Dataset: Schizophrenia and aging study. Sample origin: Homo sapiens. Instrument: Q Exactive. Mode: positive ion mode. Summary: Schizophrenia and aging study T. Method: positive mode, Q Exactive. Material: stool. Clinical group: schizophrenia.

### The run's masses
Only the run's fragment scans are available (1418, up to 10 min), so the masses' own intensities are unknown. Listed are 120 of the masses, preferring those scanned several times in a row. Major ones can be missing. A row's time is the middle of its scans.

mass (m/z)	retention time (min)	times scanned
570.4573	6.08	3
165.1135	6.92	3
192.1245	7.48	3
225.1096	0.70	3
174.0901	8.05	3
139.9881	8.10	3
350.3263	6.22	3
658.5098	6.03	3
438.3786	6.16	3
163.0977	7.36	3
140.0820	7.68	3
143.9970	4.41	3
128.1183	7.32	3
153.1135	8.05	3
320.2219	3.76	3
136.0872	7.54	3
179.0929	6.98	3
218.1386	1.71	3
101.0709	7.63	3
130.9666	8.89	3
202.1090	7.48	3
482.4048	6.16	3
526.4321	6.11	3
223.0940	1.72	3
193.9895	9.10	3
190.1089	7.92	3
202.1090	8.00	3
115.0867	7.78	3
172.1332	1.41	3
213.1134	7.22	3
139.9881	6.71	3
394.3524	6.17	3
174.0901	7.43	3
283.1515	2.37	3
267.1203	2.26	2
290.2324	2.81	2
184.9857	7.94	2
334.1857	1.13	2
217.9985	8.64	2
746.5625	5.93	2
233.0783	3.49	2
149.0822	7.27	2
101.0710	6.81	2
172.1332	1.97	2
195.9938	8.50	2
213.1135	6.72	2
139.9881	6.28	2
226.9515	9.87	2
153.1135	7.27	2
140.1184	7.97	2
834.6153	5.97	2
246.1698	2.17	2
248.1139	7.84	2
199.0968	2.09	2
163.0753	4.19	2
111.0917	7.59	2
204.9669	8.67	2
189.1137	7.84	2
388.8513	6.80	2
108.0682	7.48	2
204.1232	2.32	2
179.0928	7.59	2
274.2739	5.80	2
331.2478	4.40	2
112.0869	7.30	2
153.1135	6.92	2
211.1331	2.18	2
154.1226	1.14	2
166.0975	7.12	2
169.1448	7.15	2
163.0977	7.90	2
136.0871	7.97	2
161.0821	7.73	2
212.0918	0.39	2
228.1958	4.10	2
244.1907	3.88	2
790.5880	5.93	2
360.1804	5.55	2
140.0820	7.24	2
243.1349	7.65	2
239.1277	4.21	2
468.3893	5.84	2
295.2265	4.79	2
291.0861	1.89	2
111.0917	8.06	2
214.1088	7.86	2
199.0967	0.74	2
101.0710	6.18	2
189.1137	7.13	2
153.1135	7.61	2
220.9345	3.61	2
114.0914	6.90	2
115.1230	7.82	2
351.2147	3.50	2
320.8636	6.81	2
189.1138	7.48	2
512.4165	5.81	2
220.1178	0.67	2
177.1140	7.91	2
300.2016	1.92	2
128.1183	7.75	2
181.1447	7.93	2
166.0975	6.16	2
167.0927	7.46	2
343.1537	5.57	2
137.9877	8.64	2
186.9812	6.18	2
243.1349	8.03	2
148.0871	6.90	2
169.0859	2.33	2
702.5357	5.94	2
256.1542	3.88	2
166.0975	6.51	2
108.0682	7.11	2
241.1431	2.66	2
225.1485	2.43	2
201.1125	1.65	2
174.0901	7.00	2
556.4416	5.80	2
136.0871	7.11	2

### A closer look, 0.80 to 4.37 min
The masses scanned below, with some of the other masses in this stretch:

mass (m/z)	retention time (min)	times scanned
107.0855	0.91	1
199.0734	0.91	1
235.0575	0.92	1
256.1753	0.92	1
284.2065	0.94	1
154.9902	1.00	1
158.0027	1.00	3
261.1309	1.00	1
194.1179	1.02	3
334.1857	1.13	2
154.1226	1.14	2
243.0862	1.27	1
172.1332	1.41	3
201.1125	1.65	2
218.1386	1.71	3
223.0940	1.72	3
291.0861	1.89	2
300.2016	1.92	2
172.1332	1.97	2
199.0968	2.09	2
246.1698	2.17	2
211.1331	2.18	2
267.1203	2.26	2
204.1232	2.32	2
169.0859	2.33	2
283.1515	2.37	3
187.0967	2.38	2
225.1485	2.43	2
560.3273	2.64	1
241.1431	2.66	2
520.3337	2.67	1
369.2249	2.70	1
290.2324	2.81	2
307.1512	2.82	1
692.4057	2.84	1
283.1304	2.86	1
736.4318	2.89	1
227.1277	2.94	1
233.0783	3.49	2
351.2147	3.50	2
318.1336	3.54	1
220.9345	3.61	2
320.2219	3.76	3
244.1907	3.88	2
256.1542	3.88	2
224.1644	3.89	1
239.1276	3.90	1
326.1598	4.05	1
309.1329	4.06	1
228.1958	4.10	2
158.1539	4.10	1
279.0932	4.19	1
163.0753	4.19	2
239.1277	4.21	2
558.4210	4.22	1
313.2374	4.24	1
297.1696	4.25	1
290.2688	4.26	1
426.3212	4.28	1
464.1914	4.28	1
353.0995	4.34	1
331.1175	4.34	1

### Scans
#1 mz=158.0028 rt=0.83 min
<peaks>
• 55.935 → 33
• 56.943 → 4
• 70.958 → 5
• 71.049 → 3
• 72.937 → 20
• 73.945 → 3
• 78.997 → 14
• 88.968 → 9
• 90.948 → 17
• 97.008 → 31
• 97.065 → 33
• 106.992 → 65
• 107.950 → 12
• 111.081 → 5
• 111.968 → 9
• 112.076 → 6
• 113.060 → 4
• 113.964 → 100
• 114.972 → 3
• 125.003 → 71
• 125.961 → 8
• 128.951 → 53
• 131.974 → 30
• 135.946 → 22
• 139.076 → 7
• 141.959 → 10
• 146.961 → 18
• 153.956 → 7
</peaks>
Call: Likely iron adduct ion: FeC5H10O2+. (p = 0.97)

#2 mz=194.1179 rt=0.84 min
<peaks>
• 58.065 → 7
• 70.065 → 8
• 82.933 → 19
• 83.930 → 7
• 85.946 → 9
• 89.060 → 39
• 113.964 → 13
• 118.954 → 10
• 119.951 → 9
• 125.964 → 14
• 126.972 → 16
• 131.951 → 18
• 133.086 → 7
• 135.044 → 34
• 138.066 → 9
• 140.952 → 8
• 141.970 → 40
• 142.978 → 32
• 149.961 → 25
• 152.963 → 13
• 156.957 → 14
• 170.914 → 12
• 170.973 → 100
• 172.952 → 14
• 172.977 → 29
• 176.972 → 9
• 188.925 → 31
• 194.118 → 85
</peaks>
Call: Best ion formula, uncertain: C11H16NO2+. A better scan would help confirm this. Much of the strong signal is not assigned to this ion.

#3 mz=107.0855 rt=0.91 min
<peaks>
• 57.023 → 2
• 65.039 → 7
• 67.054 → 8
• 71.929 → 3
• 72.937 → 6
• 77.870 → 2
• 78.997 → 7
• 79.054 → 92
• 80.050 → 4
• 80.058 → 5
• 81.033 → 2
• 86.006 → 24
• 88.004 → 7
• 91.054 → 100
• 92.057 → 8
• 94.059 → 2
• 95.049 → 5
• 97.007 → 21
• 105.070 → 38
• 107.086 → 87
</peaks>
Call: Composition C8H11+; not identified further. (p = 0.99).
Annotated peaks: 65.039 C5H5+ loss of C3H6 | 67.054 C5H7+ loss of C3H4 | 79.054 C6H7+ loss of C2H4 | 91.054 C7H7+ loss of CH4 | 107.086 C8H11+ (precursor)

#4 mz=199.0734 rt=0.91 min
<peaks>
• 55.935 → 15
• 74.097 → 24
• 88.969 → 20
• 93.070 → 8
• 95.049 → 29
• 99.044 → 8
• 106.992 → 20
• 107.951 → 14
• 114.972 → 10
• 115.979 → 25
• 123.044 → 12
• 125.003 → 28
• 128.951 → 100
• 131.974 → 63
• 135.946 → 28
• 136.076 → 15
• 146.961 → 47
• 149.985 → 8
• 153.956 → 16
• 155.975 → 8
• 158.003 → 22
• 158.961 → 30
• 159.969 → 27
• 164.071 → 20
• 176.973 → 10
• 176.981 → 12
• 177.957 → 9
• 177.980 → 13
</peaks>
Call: Likely calcium adduct ion: CaC5H16N2O2Na+. (p = 0.73)

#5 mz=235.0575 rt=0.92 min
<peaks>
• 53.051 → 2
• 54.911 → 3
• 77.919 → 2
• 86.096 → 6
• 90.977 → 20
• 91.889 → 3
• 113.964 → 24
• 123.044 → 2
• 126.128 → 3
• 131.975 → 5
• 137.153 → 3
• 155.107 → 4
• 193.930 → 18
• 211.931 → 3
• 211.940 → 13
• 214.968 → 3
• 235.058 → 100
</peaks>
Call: Reads as inorganic or metal-containing ion. A better scan would help confirm this. (p = 0.78)

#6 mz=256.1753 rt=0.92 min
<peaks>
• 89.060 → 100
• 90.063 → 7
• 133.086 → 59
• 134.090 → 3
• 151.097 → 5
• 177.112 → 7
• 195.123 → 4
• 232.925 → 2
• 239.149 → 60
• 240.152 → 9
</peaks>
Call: C10H22O6, seen as [M+NH4]+; assigned to pentaethylene glycol, OCCOCCOCCOCCOCCO. (p = 0.91).
Candidates for C10H22O6 [M+NH4]+, with the chance of each: pentaethylene glycol, OCCOCCOCCOCCOCCO, p=0.91 | none of these, p=0.09
Annotated peaks: 89.060 C4H9O2+ (*CCOCCO) | 133.086 C6H13O3+ (*CCOCCOCCO) | 151.097 C6H15O4+ (*OCCOCCOCCO) | 177.112 C8H17O4+ (*CCOCCOCCOCCO) | 239.149 C10H23O6+ loss of NH3

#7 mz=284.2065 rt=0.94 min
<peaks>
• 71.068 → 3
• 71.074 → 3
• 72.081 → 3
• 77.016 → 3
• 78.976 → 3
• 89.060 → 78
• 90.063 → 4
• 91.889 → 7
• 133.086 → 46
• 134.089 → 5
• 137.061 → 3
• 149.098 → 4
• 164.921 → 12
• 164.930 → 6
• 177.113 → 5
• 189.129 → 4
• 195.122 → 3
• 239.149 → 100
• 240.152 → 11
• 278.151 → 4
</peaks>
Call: [M+NH4]+ of C12H26O6; best candidate, uncertain: 3,6,9,12,15-Pentaoxaheptadecan-1-ol, CCOCCOCCOCCOCCOCCO. A better scan would help confirm this. (p = 0.50).
Candidates for C12H26O6 [M+NH4]+, with the chance of each: 3,6,9,12,15-Pentaoxaheptadecan-1-ol, CCOCCOCCOCCOCCOCCO, p=0.50 | none of these, p=0.50
Annotated peaks: 89.060 C4H9O2+ | 133.086 C6H13O3+ | 239.149 C10H23O6+ loss of C2H7N

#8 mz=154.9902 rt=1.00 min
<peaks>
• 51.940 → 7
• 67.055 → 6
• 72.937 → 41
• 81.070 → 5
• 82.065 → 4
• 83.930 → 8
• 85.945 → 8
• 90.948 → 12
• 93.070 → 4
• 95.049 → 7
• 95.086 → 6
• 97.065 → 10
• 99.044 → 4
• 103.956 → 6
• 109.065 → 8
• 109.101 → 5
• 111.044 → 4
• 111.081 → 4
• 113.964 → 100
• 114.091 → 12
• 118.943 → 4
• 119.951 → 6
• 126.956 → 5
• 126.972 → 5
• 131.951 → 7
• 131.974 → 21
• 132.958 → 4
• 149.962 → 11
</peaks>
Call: Reads as inorganic or metal-containing ion. (p = 0.80)

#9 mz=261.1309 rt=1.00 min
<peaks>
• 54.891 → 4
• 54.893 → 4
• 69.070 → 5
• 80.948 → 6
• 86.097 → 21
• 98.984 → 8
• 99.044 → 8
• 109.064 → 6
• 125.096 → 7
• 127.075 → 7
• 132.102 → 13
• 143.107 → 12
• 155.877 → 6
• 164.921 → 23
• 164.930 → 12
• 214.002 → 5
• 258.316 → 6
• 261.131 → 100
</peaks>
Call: Appears at about the same time as scan 6, and together they fit one molecule, C10H22O6, as [M+NH4]+ there and [M+Na]+ here. Without that clue: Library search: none. No confident formula. By mass alone: 132.102 C6H14NO2+, 125.096 C8H13O+, 109.064 C7H9O+, 86.097 C5H12N+, 69.070 C5H9+. Commonly read as 86.097 (leucine or isoleucine immonium), though other structures fit.

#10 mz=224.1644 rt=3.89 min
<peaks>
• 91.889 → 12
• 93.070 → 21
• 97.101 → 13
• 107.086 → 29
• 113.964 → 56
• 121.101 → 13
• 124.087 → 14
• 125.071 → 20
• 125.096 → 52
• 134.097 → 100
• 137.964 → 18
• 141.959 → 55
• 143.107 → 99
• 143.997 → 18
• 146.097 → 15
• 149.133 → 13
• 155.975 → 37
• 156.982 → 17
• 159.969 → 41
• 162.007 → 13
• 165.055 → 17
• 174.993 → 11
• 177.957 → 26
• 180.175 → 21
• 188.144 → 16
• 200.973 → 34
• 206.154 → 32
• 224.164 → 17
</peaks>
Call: Best ion formula, uncertain: C13H22NO2+. (p = 0.77).
Annotated peaks: 93.070 C7H9+ loss of C6H13NO2 | 97.101 C7H13+ loss of C6H9NO2 | 107.086 C8H11+ loss of C5H11NO2 | 121.101 C9H13+ loss of C4H9NO2 | 125.096 C8H13O+ loss of C5H9NO | 134.097 C9H12N+ loss of C4H10O2 | 143.107 C8H15O2+ loss of C5H7N | 146.097 C10H12N+ | 149.133 C11H17+ loss of C2H5NO2 | 180.175 C12H22N+ loss of CO2 | 188.144 C13H18N+ loss of 2 H2O | 206.154 C13H20NO+ loss of H2O | 224.164 C13H22NO2+ (precursor)

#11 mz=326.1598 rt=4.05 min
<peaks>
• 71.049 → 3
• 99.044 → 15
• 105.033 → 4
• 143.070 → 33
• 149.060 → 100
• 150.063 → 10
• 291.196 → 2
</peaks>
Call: C16H24NO6+; most likely C16H20O6 as [M+NH4]+. No structure assigned. (p = 0.99).
Candidates for C16H20O6 [M+NH4]+, with the chance of each: CC(=O)CCC(=O)OCCOCCOC(=O)c1ccccc1 (in silico), p=0.20 | none of these, p=0.80
Annotated peaks: 99.044 C5H7O2+ | 105.033 C7H5O+ | 143.070 C7H11O3+ loss of C9H13NO3 | 149.060 C9H9O2+ loss of C7H15NO4

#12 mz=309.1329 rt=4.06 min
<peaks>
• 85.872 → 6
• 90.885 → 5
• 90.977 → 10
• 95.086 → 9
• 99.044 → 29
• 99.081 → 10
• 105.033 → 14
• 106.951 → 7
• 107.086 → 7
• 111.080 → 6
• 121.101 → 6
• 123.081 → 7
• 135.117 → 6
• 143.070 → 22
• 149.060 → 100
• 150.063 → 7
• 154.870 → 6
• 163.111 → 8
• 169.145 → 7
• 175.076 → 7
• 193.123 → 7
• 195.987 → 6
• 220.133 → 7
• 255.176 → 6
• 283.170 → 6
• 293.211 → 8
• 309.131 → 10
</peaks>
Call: Elutes with scan 11, and together they fit one molecule, C16H20O6, as [M+NH4]+ there and [M+H]+ here. The ion is then C16H21O6+.
Candidates for C16H20O6 [M+H]+, with the chance of each: CC(=O)CCC(=O)OCCOCCOC(=O)c1ccccc1 (in silico), p=0.21 | none of these, p=0.79
Annotated peaks: 95.086 C7H11+ | 99.044 C5H7O2+ | 99.081 C6H11O+ | 105.033 C7H5O+ | 107.086 C8H11+ | 111.080 C7H11O+ loss of C9H10O5 | 121.101 C9H13+ loss of C7H8O6 | 123.081 C8H11O+ loss of C8H10O5 | 135.117 C10H15+ loss of C6H6O6 | 143.070 C7H11O3+ loss of C9H10O3 | 149.060 C9H9O2+ loss of C7H12O4 | 163.111 C11H15O+ loss of C5H6O5 | 175.076 C11H11O2+ loss of C5H10O4 | 193.123 C12H17O2+ loss of C4H4O4 | 309.131 C16H21O6+ (precursor)

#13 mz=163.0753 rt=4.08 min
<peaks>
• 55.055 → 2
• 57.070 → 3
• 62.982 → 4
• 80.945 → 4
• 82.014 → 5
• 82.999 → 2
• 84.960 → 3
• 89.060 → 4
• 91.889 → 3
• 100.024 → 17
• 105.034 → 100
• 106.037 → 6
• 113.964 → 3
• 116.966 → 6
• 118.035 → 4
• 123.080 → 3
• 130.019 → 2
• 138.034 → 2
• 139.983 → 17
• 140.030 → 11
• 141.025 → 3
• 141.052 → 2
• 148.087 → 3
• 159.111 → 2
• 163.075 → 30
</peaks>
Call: Composition C10H11O2+; not identified further. May be an in-source fragment. (p = 0.98).
Annotated peaks: 105.034 C7H5O+ loss of C3H6O | 163.075 C10H11O2+ (precursor)

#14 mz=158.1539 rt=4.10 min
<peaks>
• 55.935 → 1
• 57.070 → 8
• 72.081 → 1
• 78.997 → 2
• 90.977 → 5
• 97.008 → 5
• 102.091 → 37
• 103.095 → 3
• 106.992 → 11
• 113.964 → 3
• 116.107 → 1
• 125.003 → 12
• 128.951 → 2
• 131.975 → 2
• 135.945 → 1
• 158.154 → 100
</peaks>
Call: Composition C9H20NO+; not identified further. (p = 1.00).
Annotated peaks: 57.070 C4H9+ loss of C5H11NO | 102.091 C5H12NO+ loss of C4H8 | 158.154 C9H20NO+ (precursor)

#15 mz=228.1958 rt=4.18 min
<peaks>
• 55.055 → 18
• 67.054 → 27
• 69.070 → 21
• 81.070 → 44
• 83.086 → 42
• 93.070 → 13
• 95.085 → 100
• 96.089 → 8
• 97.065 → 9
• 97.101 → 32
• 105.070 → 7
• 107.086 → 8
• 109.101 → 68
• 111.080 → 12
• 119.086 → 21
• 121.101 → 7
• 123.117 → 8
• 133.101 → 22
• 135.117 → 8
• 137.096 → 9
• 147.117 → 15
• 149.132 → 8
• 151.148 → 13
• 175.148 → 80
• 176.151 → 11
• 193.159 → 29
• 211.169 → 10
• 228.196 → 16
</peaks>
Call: Composition C13H26NO2+; not identified further. (p = 1.00). Class: Fatty Acyls.
Annotated peaks: 55.055 C4H7+ loss of C9H19NO2 | 67.054 C5H7+ loss of C8H19NO2 | 69.070 C5H9+ loss of C8H17NO2 | 81.070 C6H9+ loss of C7H17NO2 | 83.086 C6H11+ loss of C7H15NO2 | 93.070 C7H9+ | 95.085 C7H11+ loss of C6H15NO2 | 97.065 C6H9O+ loss of C7H17NO | 97.101 C7H13+ loss of C6H13NO2 | 105.070 C8H9+ | 107.086 C8H11+ | 109.101 C8H13+ loss of C5H13NO2 | 111.080 C7H11O+ loss of C6H15NO | 119.086 C9H11+ | 121.101 C9H13+ | 123.117 C9H15+ loss of C4H11NO2 | 133.101 C10H13+ | 135.117 C10H15+ | 147.117 C11H15+ | 149.132 C11H17+ | 151.148 C11H19+ loss of C2H7NO2 | 175.148 C13H19+ loss of 2 H2O + NH3 | 193.159 C13H21O+ loss of H2O + NH3 | 211.169 C13H23O2+ loss of NH3 | 228.196 C13H26NO2+ (precursor)

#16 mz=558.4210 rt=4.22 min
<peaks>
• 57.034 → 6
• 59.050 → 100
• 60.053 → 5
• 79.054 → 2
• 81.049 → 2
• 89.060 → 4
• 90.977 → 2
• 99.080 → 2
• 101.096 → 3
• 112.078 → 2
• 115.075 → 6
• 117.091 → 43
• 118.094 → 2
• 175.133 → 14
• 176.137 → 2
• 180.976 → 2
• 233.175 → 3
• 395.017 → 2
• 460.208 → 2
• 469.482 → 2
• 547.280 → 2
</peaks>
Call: C27H56O10, seen as [M+NH4]+; assigned to PPG (9), CC(O)COC(C)COC(C)COC(C)COC(C)COC(C)COC(C)COC(C)COC(C)CO. (p = 0.96).
Candidates for C27H56O10 [M+NH4]+, with the chance of each: PPG (9), CC(O)COC(C)COC(C)COC(C)COC(C)COC(C)COC(C)COC(C)COC(C)CO, p=0.96 | none of these, p=0.04
Annotated peaks: 57.034 C3H5O+ | 59.050 C3H7O+ | 115.075 C6H11O2+ | 117.091 C6H13O2+ | 175.133 C9H19O3+

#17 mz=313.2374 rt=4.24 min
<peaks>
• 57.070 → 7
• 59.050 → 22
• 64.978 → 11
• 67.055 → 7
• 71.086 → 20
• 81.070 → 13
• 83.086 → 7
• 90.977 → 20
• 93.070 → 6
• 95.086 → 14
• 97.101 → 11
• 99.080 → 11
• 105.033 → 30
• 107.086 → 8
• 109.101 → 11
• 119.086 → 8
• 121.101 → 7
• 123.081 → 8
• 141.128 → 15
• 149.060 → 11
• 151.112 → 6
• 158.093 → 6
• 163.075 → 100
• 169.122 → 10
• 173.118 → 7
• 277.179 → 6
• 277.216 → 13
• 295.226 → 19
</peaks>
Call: Composition C18H33O4+; not identified further. (p = 1.00).
Annotated peaks: 57.070 C4H9+ | 59.050 C3H7O+ | 67.055 C5H7+ | 71.086 C5H11+ | 81.070 C6H9+ | 83.086 C6H11+ | 93.070 C7H9+ | 95.086 C7H11+ | 97.101 C7H13+ | 99.080 C6H11O+ | 105.033 C7H5O+ | 107.086 C8H11+ | 109.101 C8H13+ | 119.086 C9H11+ | 121.101 C9H13+ loss of C9H20O4 | 123.081 C8H11O+ loss of C10H22O3 | 141.128 C9H17O+ loss of C9H16O3 | 149.060 C9H9O2+ | 151.112 C10H15O+ loss of C8H18O3 | 163.075 C10H11O2+ | 169.122 C10H17O2+ loss of C8H16O2 | 173.118 C9H17O3+ loss of C9H16O | 277.216 C18H29O2+ loss of 2 H2O | 295.226 C18H31O3+ loss of H2O

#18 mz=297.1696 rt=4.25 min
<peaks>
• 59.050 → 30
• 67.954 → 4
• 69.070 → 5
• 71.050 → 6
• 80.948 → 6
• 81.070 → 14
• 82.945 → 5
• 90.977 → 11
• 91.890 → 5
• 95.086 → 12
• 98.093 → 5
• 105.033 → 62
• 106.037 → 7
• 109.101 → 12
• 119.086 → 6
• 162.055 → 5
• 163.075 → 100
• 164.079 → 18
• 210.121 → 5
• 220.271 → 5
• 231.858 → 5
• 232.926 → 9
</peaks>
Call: C16H25O5+; most likely C16H24O5 as [M+H]+. No structure assigned. (p = 0.91). Class: Benzene and substituted derivatives.
Annotated peaks: 59.050 C3H7O+ | 69.070 C5H9+ | 71.050 C4H7O+ | 81.070 C6H9+ | 95.086 C7H11+ | 105.033 C7H5O+ loss of C9H20O4 | 109.101 C8H13+ loss of C8H12O5 | 119.086 C9H11+ loss of C7H14O5 | 163.075 C10H11O2+ loss of C6H14O3

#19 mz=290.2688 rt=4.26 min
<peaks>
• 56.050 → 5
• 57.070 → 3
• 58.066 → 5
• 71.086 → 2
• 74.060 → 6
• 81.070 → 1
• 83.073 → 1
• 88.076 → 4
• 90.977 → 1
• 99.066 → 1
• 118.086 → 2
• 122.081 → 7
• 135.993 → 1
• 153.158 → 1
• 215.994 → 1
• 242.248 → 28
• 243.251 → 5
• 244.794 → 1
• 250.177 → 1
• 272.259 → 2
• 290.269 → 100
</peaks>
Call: Composition C16H36NO3+; not identified further. (p = 0.99).
Annotated peaks: 56.050 C3H6N+ | 57.070 C4H9+ | 58.066 C3H8N+ | 71.086 C5H11+ | 74.060 C3H8NO+ | 88.076 C4H10NO+ | 118.086 C5H12NO2+ loss of C11H24O | 122.081 C4H12NO3+ loss of C12H24 | 242.248 C15H32NO+ loss of CH4O2 | 272.259 C16H34NO2+ loss of H2O | 290.269 C16H36NO3+ (precursor)

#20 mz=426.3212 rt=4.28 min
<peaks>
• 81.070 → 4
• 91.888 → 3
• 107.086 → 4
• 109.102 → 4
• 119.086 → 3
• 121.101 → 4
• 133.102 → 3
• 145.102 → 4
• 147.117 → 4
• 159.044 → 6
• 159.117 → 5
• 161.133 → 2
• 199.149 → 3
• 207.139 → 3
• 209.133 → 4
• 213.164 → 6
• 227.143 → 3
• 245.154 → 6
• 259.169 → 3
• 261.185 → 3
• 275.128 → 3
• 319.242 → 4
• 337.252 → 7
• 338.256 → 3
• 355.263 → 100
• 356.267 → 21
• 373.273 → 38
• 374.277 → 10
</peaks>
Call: [M+NH4]+ of C24H40O5. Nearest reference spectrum cholic acid, CC(CCC(=O)O)C1CCC2C3C(O)CC4CC(O)CCC4(C)C3CC(O)C12C; the fit is partial, so an isomer is as likely.
Annotated peaks: 81.070 C6H9+ | 107.086 C8H11+ | 119.086 C9H11+ | 121.101 C9H13+ | 133.102 C10H13+ | 145.102 C11H13+ | 147.117 C11H15+ | 159.117 C12H15+ | 161.133 C12H17+ | 199.149 C15H19+ | 209.133 C16H17+ | 213.164 C16H21+ | 227.143 C16H19O+ | 337.252 C24H33O+ | 355.263 C24H35O2+ | 373.273 C24H37O3+ loss of 2 H2O + NH3

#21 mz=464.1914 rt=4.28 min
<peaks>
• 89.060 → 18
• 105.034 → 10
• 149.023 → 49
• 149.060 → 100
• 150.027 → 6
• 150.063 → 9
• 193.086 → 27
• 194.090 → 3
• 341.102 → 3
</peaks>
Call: C23H30NO9+; most likely C23H26O9 as [M+NH4]+. No structure assigned. (p = 0.99).
Candidates for C23H26O9 [M+NH4]+, with the chance of each: O=C(OCCOCCOC(=O)c1ccccc1C(=O)OCCOCCO)c1ccccc1 (in silico), p=0.23 | none of these, p=0.77
Annotated peaks: 89.060 C4H9O2+ | 105.034 C7H5O+ | 149.023 C8H5O3+ | 149.060 C9H9O2+ | 193.086 C11H13O3+

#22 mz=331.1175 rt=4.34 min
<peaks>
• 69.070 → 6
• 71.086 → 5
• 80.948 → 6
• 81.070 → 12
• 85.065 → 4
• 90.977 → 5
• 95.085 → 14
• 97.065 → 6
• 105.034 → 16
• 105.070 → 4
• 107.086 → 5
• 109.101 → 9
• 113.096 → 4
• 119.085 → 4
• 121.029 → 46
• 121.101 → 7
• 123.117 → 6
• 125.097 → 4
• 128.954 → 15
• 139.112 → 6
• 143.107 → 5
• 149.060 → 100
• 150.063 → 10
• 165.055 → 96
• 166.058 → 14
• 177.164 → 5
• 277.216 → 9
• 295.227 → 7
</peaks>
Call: C18H19O6+; most likely C18H18O6 as [M+H]+. No structure assigned. (p = 0.94).
Candidates for C18H18O6 [M+H]+, with the chance of each: O=C(OCCOCCOC(=O)c1ccc(O)cc1)c1ccccc1 (in silico), p=0.15 | O=C(OCCOCCOC(=O)c1ccccc1O)c1ccccc1 (in silico), p=0.03 | none of these, p=0.82
Annotated peaks: 69.070 C5H9+ | 71.086 C5H11+ | 81.070 C6H9+ | 85.065 C5H9O+ | 95.085 C7H11+ | 97.065 C6H9O+ | 105.034 C7H5O+ | 105.070 C8H9+ | 107.086 C8H11+ | 109.101 C8H13+ | 113.096 C7H13O+ | 119.085 C9H11+ | 121.029 C7H5O2+ | 121.101 C9H13+ | 125.097 C8H13O+ | 149.060 C9H9O2+ loss of C9H10O4 | 165.055 C9H9O3+ loss of C9H10O3

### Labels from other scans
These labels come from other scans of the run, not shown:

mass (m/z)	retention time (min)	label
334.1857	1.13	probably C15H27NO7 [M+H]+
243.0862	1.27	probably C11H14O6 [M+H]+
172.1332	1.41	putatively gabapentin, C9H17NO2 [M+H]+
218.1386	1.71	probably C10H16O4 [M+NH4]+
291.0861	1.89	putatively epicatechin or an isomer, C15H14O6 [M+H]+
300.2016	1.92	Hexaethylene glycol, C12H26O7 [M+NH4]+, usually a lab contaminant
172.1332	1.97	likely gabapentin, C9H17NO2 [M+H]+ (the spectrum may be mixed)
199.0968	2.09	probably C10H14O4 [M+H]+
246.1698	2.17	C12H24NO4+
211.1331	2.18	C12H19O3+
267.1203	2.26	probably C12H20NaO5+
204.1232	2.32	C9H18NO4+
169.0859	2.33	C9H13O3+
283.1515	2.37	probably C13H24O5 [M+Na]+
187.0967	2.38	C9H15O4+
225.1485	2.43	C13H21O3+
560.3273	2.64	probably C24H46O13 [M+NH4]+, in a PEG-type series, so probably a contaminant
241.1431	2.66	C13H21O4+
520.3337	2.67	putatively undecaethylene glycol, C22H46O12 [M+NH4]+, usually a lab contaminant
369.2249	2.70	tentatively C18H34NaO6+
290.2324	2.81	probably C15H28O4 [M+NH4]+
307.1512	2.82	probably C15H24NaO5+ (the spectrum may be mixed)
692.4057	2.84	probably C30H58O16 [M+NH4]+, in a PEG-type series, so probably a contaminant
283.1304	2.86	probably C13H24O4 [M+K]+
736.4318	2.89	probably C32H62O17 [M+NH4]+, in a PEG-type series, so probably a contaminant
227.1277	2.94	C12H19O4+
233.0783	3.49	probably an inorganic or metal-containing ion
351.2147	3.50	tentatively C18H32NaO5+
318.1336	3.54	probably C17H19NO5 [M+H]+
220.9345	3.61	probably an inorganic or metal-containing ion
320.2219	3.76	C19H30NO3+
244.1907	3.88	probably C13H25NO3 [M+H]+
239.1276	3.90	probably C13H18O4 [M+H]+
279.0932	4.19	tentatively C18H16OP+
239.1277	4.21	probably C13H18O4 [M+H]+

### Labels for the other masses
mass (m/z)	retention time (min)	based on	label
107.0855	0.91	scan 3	C8H11+
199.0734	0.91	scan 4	probably a calcium adduct ion
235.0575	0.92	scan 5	probably an inorganic or metal-containing ion
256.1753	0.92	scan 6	pentaethylene glycol, C10H22O6 [M+NH4]+, usually a lab contaminant
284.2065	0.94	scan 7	tentatively 3,6,9,12,15-Pentaoxaheptadecan-1-ol, C12H26O6 [M+NH4]+, usually a lab contaminant
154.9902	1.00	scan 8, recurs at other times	probably an inorganic or metal-containing ion (perhaps background, or a peak's tail)
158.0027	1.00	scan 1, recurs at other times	probably an iron adduct ion (perhaps background, or a peak's tail)
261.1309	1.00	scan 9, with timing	probably [M+Na]+ of the molecule that gives 256.1753 (pentaethylene glycol), usually a lab contaminant
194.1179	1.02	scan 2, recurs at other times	tentatively C11H16NO2+ (the spectrum may be mixed) (perhaps background, or a peak's tail)
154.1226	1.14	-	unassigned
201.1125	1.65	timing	probably [M+H]+ of the molecule that gives 218.1386 (C10H16O4)
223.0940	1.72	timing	probably [M+Na]+ of the molecule that gives 218.1386 (C10H16O4)
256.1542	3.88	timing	probably [M+NH4]+ of the molecule that gives 239.1276 (C13H18O4)
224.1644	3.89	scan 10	tentatively C13H22NO2+
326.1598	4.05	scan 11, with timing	probably [M+NH4]+ of the molecule that gives 309.1329 (C16H20O6)
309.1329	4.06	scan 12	probably C16H20O6 [M+H]+
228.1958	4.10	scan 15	C13H26NO2+
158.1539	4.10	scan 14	C9H20NO+
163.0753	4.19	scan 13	C10H11O2+
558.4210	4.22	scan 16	PPG (9), C27H56O10 [M+NH4]+, usually a lab contaminant
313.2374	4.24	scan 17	C18H33O4+
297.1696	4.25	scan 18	probably C16H24O5 [M+H]+
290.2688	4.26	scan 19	C16H36NO3+
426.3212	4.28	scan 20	tentatively cholic acid or an isomer, C24H40O5 [M+NH4]+
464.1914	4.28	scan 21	probably C23H26O9 [M+NH4]+
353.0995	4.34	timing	probably [M+Na]+ of the molecule that gives 331.1175 (C18H18O6)
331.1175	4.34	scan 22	probably C18H18O6 [M+H]+

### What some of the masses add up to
- At 0.92 min, 2 masses probably come from one molecule, pentaethylene glycol (C10H22O6), usually a lab contaminant: 256.1753 [M+NH4]+ and 261.1309 [M+Na]+.
- At 1.71 min, 3 masses probably come from one molecule, C10H16O4: 218.1386 [M+NH4]+, 201.1125 [M+H]+ and 223.0940 [M+Na]+.
- At 3.90 min, 2 masses probably come from one molecule, C13H18O4: 239.1276 [M+H]+ and 256.1542 [M+NH4]+.
- At 4.06 min, 2 masses probably come from one molecule, C16H20O6: 309.1329 [M+H]+ and 326.1598 [M+NH4]+.
- At 4.34 min, 2 masses probably come from one molecule, C18H18O6: 331.1175 [M+H]+ and 353.0995 [M+Na]+.